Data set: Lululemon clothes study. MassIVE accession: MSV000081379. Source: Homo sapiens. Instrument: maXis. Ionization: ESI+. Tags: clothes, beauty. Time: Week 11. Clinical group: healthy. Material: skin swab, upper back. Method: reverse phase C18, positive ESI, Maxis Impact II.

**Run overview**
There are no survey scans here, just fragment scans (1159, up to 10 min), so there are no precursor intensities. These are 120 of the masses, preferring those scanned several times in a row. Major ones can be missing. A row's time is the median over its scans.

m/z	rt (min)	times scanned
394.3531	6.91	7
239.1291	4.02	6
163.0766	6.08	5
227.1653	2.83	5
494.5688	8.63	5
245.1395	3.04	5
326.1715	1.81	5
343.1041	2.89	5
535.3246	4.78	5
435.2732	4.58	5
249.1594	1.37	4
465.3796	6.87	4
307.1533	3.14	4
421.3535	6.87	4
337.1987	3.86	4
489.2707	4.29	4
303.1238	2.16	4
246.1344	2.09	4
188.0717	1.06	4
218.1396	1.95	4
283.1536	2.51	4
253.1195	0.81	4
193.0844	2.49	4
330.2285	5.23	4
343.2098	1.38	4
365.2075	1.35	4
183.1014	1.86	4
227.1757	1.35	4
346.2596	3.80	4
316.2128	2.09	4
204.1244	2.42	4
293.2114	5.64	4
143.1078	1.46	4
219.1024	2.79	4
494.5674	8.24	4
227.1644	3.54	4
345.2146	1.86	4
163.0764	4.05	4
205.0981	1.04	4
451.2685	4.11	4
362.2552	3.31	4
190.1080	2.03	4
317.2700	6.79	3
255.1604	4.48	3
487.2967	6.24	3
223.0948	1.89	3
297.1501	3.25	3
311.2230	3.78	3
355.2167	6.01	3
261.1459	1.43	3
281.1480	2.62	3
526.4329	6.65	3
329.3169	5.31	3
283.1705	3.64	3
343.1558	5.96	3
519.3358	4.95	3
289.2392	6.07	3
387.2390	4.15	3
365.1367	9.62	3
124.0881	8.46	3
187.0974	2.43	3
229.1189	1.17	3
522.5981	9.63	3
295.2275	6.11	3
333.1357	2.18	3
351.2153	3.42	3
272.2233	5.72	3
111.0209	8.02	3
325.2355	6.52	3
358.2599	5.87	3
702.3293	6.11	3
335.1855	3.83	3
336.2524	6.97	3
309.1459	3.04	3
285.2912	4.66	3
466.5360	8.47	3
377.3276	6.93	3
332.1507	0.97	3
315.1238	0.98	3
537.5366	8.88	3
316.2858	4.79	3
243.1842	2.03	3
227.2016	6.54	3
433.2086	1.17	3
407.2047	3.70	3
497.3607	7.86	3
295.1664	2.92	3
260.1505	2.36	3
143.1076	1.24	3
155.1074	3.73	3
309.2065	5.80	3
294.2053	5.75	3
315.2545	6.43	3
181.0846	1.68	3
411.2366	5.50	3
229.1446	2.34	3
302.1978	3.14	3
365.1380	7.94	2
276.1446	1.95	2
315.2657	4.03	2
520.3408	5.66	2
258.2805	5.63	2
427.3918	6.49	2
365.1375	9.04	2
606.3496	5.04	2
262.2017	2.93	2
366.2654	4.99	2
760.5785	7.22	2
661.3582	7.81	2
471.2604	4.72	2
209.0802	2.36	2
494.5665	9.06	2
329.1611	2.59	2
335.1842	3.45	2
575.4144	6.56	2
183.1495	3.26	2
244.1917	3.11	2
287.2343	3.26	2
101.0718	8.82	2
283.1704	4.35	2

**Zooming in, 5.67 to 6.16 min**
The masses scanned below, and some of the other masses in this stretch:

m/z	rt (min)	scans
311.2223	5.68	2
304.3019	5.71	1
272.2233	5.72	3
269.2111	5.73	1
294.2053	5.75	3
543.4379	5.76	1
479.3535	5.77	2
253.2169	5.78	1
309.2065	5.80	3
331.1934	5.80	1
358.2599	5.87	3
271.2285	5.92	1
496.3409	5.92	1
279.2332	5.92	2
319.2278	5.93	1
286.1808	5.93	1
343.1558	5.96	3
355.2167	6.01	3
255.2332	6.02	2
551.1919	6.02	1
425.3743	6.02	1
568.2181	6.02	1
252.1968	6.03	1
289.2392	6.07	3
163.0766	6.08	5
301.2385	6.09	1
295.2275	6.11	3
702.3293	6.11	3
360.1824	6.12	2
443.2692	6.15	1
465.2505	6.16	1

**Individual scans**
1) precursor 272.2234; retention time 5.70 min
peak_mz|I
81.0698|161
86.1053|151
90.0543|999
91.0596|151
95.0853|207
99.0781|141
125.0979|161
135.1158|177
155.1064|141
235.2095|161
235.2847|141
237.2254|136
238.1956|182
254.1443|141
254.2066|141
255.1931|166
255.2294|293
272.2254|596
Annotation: Ion formula probably C15H30NO3+. Confidence 0.81.
Peak formulas, by exact mass:
  m/z 272.2254 precursor
  m/z 255.1931 C15H27O3+
  m/z 155.1064 C9H15O2+
  m/z 135.1158 C10H15+
  m/z 125.0979 C8H13O+
  m/z 95.0853 C7H11+
  m/z 90.0543 C3H8NO2+
  m/z 81.0698 C6H9+
Chance of each structure for C15H29NO3 [M+H]+:
  3-(dodecanoylamino)propanoic acid, CCCCCCCCCCCC(=O)NCCC(=O)O: 0.09
  N-Dodecanoyl-N-methylglycine, CCCCCCCCCCCC(=O)N(C)CC(=O)O: 0.07
  something else: 0.84

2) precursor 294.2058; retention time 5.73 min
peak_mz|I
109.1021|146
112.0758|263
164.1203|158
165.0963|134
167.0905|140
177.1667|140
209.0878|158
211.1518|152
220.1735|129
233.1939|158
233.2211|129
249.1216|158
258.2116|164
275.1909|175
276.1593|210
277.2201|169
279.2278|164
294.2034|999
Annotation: Ion formula probably C15H29NNaO3+. Another ion of the same compound would help confirm this.

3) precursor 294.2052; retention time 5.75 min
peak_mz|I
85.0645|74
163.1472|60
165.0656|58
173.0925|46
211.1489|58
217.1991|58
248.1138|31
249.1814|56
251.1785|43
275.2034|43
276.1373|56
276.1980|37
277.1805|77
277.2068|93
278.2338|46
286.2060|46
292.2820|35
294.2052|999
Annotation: Ion formula C15H29NNaO3+; adduct and structure open. Another ion of the same compound would help confirm this.

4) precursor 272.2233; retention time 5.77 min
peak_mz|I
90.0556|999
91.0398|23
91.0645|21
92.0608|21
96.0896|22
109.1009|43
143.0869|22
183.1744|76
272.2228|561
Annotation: [M+H]+ of C15H29NO3; a weak lead is N-Dodecanoyl-N-methylglycine, CCCCCCCCCCCC(=O)N(C)CC(=O)O or something close to it. Confidence 0.64. Class: Carboxylic acids and derivatives.
Peak formulas, by exact mass:
  m/z 272.2228 precursor
  m/z 183.1744 C12H23O+
  m/z 109.1009 C8H13+
  m/z 90.0556 C3H8NO2+

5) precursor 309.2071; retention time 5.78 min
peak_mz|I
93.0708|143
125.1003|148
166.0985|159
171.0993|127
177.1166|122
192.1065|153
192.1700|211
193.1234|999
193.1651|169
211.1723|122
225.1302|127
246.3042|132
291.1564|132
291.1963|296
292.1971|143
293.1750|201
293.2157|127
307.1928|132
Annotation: Ion formula probably C18H29O4+. Confidence 0.54.
Peak formulas, by exact mass:
  m/z 293.1750 C17H25O4+
  m/z 291.1963 C18H27O3+
  m/z 225.1302 C16H17O+
  m/z 193.1234 C12H17O2+
  m/z 93.0708 C7H9+

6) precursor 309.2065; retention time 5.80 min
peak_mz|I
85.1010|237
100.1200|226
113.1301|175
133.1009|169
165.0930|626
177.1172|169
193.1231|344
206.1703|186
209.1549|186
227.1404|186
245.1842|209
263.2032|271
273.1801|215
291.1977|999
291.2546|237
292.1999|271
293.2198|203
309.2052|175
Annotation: Ion formula probably C18H29O4+. Much of the strong signal is not assigned to this ion.

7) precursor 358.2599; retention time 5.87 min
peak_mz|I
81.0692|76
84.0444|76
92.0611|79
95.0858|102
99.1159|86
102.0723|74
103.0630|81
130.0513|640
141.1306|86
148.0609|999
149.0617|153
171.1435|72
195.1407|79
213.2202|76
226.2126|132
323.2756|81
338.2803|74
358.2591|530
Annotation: [M+H]+ of C19H35NO5; probably 2-(tetradecanoylamino)pentanedioic acid, CCCCCCCCCCCCCC(=O)NC(CCC(=O)O)C(=O)O or a near isomer. Confidence 0.74. Class: Carboxylic acids and derivatives.
Peak formulas, by exact mass:
  m/z 358.2591 precursor
  m/z 213.2202 C14H29O+
  m/z 148.0609 C5H10NO4+
  m/z 130.0513 C5H8NO3+
  m/z 99.1159 C7H15+
  m/z 95.0858 C7H11+
  m/z 84.0444 C4H6NO+
  m/z 81.0692 C6H9+
Chance of each structure for C19H35NO5 [M+H]+:
  2-(tetradecanoylamino)pentanedioic acid, CCCCCCCCCCCCCC(=O)NC(CCC(=O)O)C(=O)O: 0.43
  CCCCCCCCCC(=O)NC(CCC(=O)O)C(=O)OC(C)(C)C: 0.03
  something else: 0.54

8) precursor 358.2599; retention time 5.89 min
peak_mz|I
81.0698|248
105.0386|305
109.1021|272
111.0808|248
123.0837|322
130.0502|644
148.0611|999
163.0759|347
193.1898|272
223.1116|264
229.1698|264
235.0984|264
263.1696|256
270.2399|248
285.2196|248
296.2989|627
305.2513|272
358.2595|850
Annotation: Ion formula C19H36NO5+; adduct and structure open. A better scan would help confirm this.

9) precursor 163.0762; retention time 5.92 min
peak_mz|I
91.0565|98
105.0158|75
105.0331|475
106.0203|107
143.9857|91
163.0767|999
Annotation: Ion formula C10H11O2+; adduct and structure open. A better scan would help confirm this. Confidence 0.97.
Peak formulas, by exact mass:
  m/z 163.0767 precursor
  m/z 105.0331 C7H5O+
Chance of each structure for C10H10O2 [M+H]+:
  Allyl benzoate, C=CCOC(=O)c1ccccc1: 0.22
  Benzoylacetone, CC(=O)CC(=O)c1ccccc1: 0.15
  something else: 0.63

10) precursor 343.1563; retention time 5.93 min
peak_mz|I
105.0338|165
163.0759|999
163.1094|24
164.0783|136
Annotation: [M+H]+ of C20H22O5; best candidate, uncertain: Di(propylene glycol) dibenzoate, CC(COCC(C)OC(=O)c1ccccc1)OC(=O)c1ccccc1. Confidence 0.61. Class: Benzene and substituted derivatives.
Peak formulas, by exact mass:
  m/z 163.0759 C10H11O2+
  m/z 105.0338 C7H5O+
Chance of each structure for C20H22O5 [M+H]+:
  Di(propylene glycol) dibenzoate, CC(COCC(C)OC(=O)c1ccccc1)OC(=O)c1ccccc1: 0.61
  2-(2-benzoyloxypropoxy)propyl benzoate, CC(COC(=O)c1ccccc1)OCC(C)OC(=O)c1ccccc1: 0.11
  3-(3-benzoyloxypropoxy)propyl benzoate, O=C(OCCCOCCCOC(=O)c1ccccc1)c1ccccc1: 0.10
  2-(1-benzoyloxypropan-2-yloxy)propyl benzoate, CC(COC(=O)c1ccccc1)OC(C)COC(=O)c1ccccc1: 0.09
  something else: 0.09

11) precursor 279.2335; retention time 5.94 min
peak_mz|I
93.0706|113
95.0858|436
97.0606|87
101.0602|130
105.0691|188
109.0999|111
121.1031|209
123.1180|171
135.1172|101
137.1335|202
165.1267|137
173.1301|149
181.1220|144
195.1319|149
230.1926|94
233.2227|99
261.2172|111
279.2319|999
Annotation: Ion formula probably C18H31O2+. Confidence 0.85.
Peak formulas, by exact mass:
  m/z 279.2319 precursor
  m/z 181.1220 C11H17O2+
  m/z 165.1267 C11H17O+
  m/z 137.1335 C10H17+
  m/z 135.1172 C10H15+
  m/z 123.1180 C9H15+
  m/z 121.1031 C9H13+
  m/z 109.0999 C8H13+
  m/z 105.0691 C8H9+
  m/z 101.0602 C5H9O2+
  m/z 95.0858 C7H11+
  m/z 93.0706 C7H9+

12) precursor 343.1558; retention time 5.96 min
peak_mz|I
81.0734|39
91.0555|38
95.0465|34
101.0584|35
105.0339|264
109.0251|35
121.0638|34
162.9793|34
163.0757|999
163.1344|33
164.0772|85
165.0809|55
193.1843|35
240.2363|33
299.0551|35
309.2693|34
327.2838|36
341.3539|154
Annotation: [M+H]+ of C20H22O5; best candidate, uncertain: Di(propylene glycol) dibenzoate, CC(COCC(C)OC(=O)c1ccccc1)OC(=O)c1ccccc1. Confidence 0.63. Class: Benzene and substituted derivatives.
Peak formulas, by exact mass:
  m/z 163.0757 C10H11O2+
  m/z 105.0339 C7H5O+
Chance of each structure for C20H22O5 [M+H]+:
  Di(propylene glycol) dibenzoate, CC(COCC(C)OC(=O)c1ccccc1)OC(=O)c1ccccc1: 0.63
  2-(2-benzoyloxypropoxy)propyl benzoate, CC(COC(=O)c1ccccc1)OCC(C)OC(=O)c1ccccc1: 0.08
  3-(3-benzoyloxypropoxy)propyl benzoate, O=C(OCCCOCCCOC(=O)c1ccccc1)c1ccccc1: 0.07
  something else: 0.22

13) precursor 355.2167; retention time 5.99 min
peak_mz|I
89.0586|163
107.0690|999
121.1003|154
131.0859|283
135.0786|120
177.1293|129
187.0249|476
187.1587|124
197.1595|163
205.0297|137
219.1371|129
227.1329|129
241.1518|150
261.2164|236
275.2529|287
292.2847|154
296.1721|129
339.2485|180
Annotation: Ion formula probably C16H35O6S+. A better scan would help confirm this.

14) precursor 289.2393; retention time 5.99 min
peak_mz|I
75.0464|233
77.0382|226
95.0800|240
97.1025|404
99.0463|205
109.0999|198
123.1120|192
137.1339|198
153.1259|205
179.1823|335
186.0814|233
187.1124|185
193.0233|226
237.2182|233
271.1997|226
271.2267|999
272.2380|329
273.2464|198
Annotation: Ion formula probably C16H33O4+. A better scan would help confirm this. Much of the strong signal is not assigned to this ion.

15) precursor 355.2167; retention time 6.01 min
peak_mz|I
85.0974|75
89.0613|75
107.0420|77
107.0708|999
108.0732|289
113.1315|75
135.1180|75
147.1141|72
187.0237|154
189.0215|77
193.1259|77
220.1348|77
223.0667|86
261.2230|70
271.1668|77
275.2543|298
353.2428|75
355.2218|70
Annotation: [M+H]+ of C16H34O6S; a weak lead is 2-(2-dodecoxyethoxy)ethyl hydrogen sulfate, CCCCCCCCCCCCOCCOCCOS(=O)(=O)O or something close to it. Confidence 0.69. Class: Organic sulfuric acids and derivatives. A better scan would help confirm this.
Peak formulas, by exact mass:
  m/z 193.1259 C9H21O2S+
  m/z 135.1180 C10H15+
  m/z 113.1315 C8H17+
  m/z 107.0708 C4H11O3+
  m/z 89.0613 C4H9O2+

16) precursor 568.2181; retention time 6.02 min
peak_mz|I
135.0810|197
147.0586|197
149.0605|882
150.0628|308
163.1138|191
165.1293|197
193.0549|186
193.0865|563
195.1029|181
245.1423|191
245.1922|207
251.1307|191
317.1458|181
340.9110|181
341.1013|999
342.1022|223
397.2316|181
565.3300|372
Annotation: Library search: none. No formula scored well. By mass alone: 165.1293 C11H17O+.

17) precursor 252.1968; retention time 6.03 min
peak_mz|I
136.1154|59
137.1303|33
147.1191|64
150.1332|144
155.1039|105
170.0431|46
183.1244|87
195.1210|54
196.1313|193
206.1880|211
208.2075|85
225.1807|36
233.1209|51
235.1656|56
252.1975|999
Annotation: Ion formula probably C15H26NO2+.

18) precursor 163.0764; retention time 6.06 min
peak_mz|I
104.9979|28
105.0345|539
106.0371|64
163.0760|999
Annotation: Ion formula probably C10H11O2+. Confidence 0.62.
Peak formulas, by exact mass:
  m/z 163.0760 precursor
  m/z 105.0345 C7H5O+
Chance of each structure for C10H10O2 [M+H]+:
  Allyl benzoate, C=CCOC(=O)c1ccccc1: 0.25
  Benzoylacetone, CC(=O)CC(=O)c1ccccc1: 0.04
  something else: 0.71

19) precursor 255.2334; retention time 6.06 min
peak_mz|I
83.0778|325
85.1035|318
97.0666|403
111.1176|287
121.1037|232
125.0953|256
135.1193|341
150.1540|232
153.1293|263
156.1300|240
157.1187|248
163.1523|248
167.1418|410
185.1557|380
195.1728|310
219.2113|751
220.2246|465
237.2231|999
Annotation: Ion formula probably C16H31O2+. Much of the strong signal is not assigned to this ion.

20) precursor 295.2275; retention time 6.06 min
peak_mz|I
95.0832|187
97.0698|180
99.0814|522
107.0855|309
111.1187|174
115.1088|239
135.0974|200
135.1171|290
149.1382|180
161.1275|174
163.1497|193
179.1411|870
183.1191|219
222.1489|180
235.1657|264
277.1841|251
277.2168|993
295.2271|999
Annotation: Tentatively the lipid FA 18:3;O (C18H30O3, [M+H]+).

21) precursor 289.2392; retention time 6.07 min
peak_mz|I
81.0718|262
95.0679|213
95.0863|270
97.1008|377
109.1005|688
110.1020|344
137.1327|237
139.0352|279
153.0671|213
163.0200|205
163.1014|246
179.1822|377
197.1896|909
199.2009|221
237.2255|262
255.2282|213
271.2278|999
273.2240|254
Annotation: Tentatively the lipid MG 13:0 (C16H32O4, [M+H]+). Confidence 0.57.
Peak formulas, by exact mass:
  m/z 271.2278 C16H31O3+
  m/z 197.1896 C13H25O+
  m/z 137.1327 C10H17+
  m/z 109.1005 C8H13+
  m/z 97.1008 C7H13+
  m/z 95.0863 C7H11+
  m/z 81.0718 C6H9+

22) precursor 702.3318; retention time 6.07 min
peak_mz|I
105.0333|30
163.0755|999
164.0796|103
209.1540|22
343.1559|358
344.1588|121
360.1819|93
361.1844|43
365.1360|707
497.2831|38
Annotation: Ion formula probably C40H48NO10+. Another ion of the same compound would help confirm this. Confidence 0.65.
Peak formulas, by exact mass:
  m/z 360.1819 C20H26NO5+
  m/z 343.1559 C20H23O5+
  m/z 163.0755 C10H11O2+

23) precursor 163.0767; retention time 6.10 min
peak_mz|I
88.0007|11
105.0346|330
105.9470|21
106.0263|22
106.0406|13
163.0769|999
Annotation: Ion formula probably C10H11O2+. Confidence 0.58.
Peak formulas, by exact mass:
  m/z 163.0769 precursor
  m/z 105.0346 C7H5O+
Chance of each structure for C10H10O2 [M+H]+:
  Allyl benzoate, C=CCOC(=O)c1ccccc1: 0.25
  Benzoylacetone, CC(=O)CC(=O)c1ccccc1: 0.03
  something else: 0.72

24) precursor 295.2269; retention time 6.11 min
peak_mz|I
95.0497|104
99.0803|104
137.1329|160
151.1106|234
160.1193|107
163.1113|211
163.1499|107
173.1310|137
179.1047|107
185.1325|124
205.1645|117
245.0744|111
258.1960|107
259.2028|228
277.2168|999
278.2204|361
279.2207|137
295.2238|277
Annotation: Ion formula C18H31O3+; adduct and structure open. Confidence 0.99.
Peak formulas, by exact mass:
  m/z 295.2238 precursor
  m/z 277.2168 C18H29O2+
  m/z 259.2028 C18H27O+
  m/z 179.1047 C11H15O2+
  m/z 163.1499 C12H19+
  m/z 163.1113 C11H15O+
  m/z 151.1106 C10H15O+
  m/z 137.1329 C10H17+
  m/z 99.0803 C6H11O+
  m/z 95.0497 C6H7O+

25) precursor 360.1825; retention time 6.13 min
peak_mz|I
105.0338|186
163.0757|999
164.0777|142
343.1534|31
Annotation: [M+NH4]+ of C20H22O5; best candidate, uncertain: Di(propylene glycol) dibenzoate, CC(COCC(C)OC(=O)c1ccccc1)OC(=O)c1ccccc1. Confidence 0.63. Class: Benzene and substituted derivatives.
Peak formulas, by exact mass:
  m/z 163.0757 C10H11O2+
  m/z 105.0338 C7H5O+
Chance of each structure for C20H22O5 [M+NH4]+:
  Di(propylene glycol) dibenzoate, CC(COCC(C)OC(=O)c1ccccc1)OC(=O)c1ccccc1: 0.63
  2-(2-benzoyloxypropoxy)propyl benzoate, CC(COC(=O)c1ccccc1)OCC(C)OC(=O)c1ccccc1: 0.14
  2-(1-benzoyloxypropan-2-yloxy)propyl benzoate, CC(COC(=O)c1ccccc1)OC(C)COC(=O)c1ccccc1: 0.06
  3-(3-benzoyloxypropoxy)propyl benzoate, O=C(OCCCOCCCOC(=O)c1ccccc1)c1ccccc1: 0.04
  something else: 0.13

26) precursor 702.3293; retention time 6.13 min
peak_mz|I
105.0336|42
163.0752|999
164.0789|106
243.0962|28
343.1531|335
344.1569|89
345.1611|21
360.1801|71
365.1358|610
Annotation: Appears at about the same time as scan 25, and together they fit one molecule, C20H22O5, as [M+NH4]+ there and [2M+NH4]+ here. So this ion is probably C40H48NO10+.
Peak formulas, by exact mass:
  m/z 360.1801 C20H26NO5+
  m/z 343.1531 C20H23O5+
  m/z 163.0752 C10H11O2+
  m/z 105.0336 C7H5O+

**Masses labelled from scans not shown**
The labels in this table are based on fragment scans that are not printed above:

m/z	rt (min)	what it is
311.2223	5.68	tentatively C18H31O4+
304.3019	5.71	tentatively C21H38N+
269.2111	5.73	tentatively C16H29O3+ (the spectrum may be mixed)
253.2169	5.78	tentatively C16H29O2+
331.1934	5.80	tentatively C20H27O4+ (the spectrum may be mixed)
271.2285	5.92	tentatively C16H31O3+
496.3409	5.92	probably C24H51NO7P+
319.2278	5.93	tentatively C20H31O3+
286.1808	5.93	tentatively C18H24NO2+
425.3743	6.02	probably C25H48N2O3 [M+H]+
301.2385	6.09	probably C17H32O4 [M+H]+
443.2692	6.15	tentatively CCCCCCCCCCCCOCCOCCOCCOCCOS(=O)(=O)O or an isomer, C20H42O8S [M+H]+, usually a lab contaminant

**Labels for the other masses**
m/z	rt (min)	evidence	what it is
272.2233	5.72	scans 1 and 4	tentatively N-Dodecanoyl-N-methylglycine or an isomer, C15H29NO3 [M+H]+, usually a lab contaminant
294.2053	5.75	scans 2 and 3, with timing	probably [M+Na]+ of the molecule that gives 272.2233 (tentatively N-Dodecanoyl-N-methylglycine or an isomer), usually a lab contaminant
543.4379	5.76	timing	probably [2M+H]+ of the molecule that gives 272.2233 (tentatively N-Dodecanoyl-N-methylglycine or an isomer), usually a lab contaminant
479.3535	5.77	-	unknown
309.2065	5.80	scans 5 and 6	tentatively C18H29O4+
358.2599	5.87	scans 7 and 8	likely 2-(tetradecanoylamino)pentanedioic acid or an isomer, C19H35NO5 [M+H]+
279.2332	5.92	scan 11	tentatively C18H31O2+
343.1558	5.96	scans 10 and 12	tentatively Di(propylene glycol) dibenzoate, C20H22O5 [M+H]+, usually a lab contaminant
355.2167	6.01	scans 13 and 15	tentatively 2-(2-dodecoxyethoxy)ethyl hydrogen sulfate or an isomer, C16H34O6S [M+H]+, usually a lab contaminant
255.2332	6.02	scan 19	tentatively C16H31O2+ (the spectrum may be mixed)
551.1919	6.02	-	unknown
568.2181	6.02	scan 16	unknown
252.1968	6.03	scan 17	tentatively C15H26NO2+
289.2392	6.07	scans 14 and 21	tentatively MG 13:0, C16H32O4 [M+H]+, often an added standard
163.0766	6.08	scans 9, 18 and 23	probably C10H11O2+
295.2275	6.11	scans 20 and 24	tentatively FA 18:3;O, C18H30O3 [M+H]+
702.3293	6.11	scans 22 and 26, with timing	probably [2M+NH4]+ of the molecule that gives 360.1824 (tentatively Di(propylene glycol) dibenzoate), usually a lab contaminant
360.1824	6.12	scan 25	tentatively Di(propylene glycol) dibenzoate, C20H22O5 [M+NH4]+, usually a lab contaminant
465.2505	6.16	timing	probably [M+Na]+ of the molecule that gives 443.2692 (tentatively CCCCCCCCCCCCOCCOCCOCCOCCOS(=O)(=O)O or an isomer), usually a lab contaminant

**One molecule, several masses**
- At 5.72 min, 3 masses probably come from one molecule, tentatively N-Dodecanoyl-N-methylglycine or an isomer (C15H29NO3), usually a lab contaminant: 272.2233 [M+H]+, 294.2053 [M+Na]+ and 543.4379 [2M+H]+.
- At 6.12 min, 2 masses probably come from one molecule, tentatively Di(propylene glycol) dibenzoate (C20H22O5), usually a lab contaminant: 360.1824 [M+NH4]+ and 702.3293 [2M+NH4]+.
- At 6.15 min, 2 masses probably come from one molecule, tentatively CCCCCCCCCCCCOCCOCCOCCOCCOS(=O)(=O)O or an isomer (C20H42O8S), usually a lab contaminant: 443.2692 [M+H]+ and 465.2505 [M+Na]+.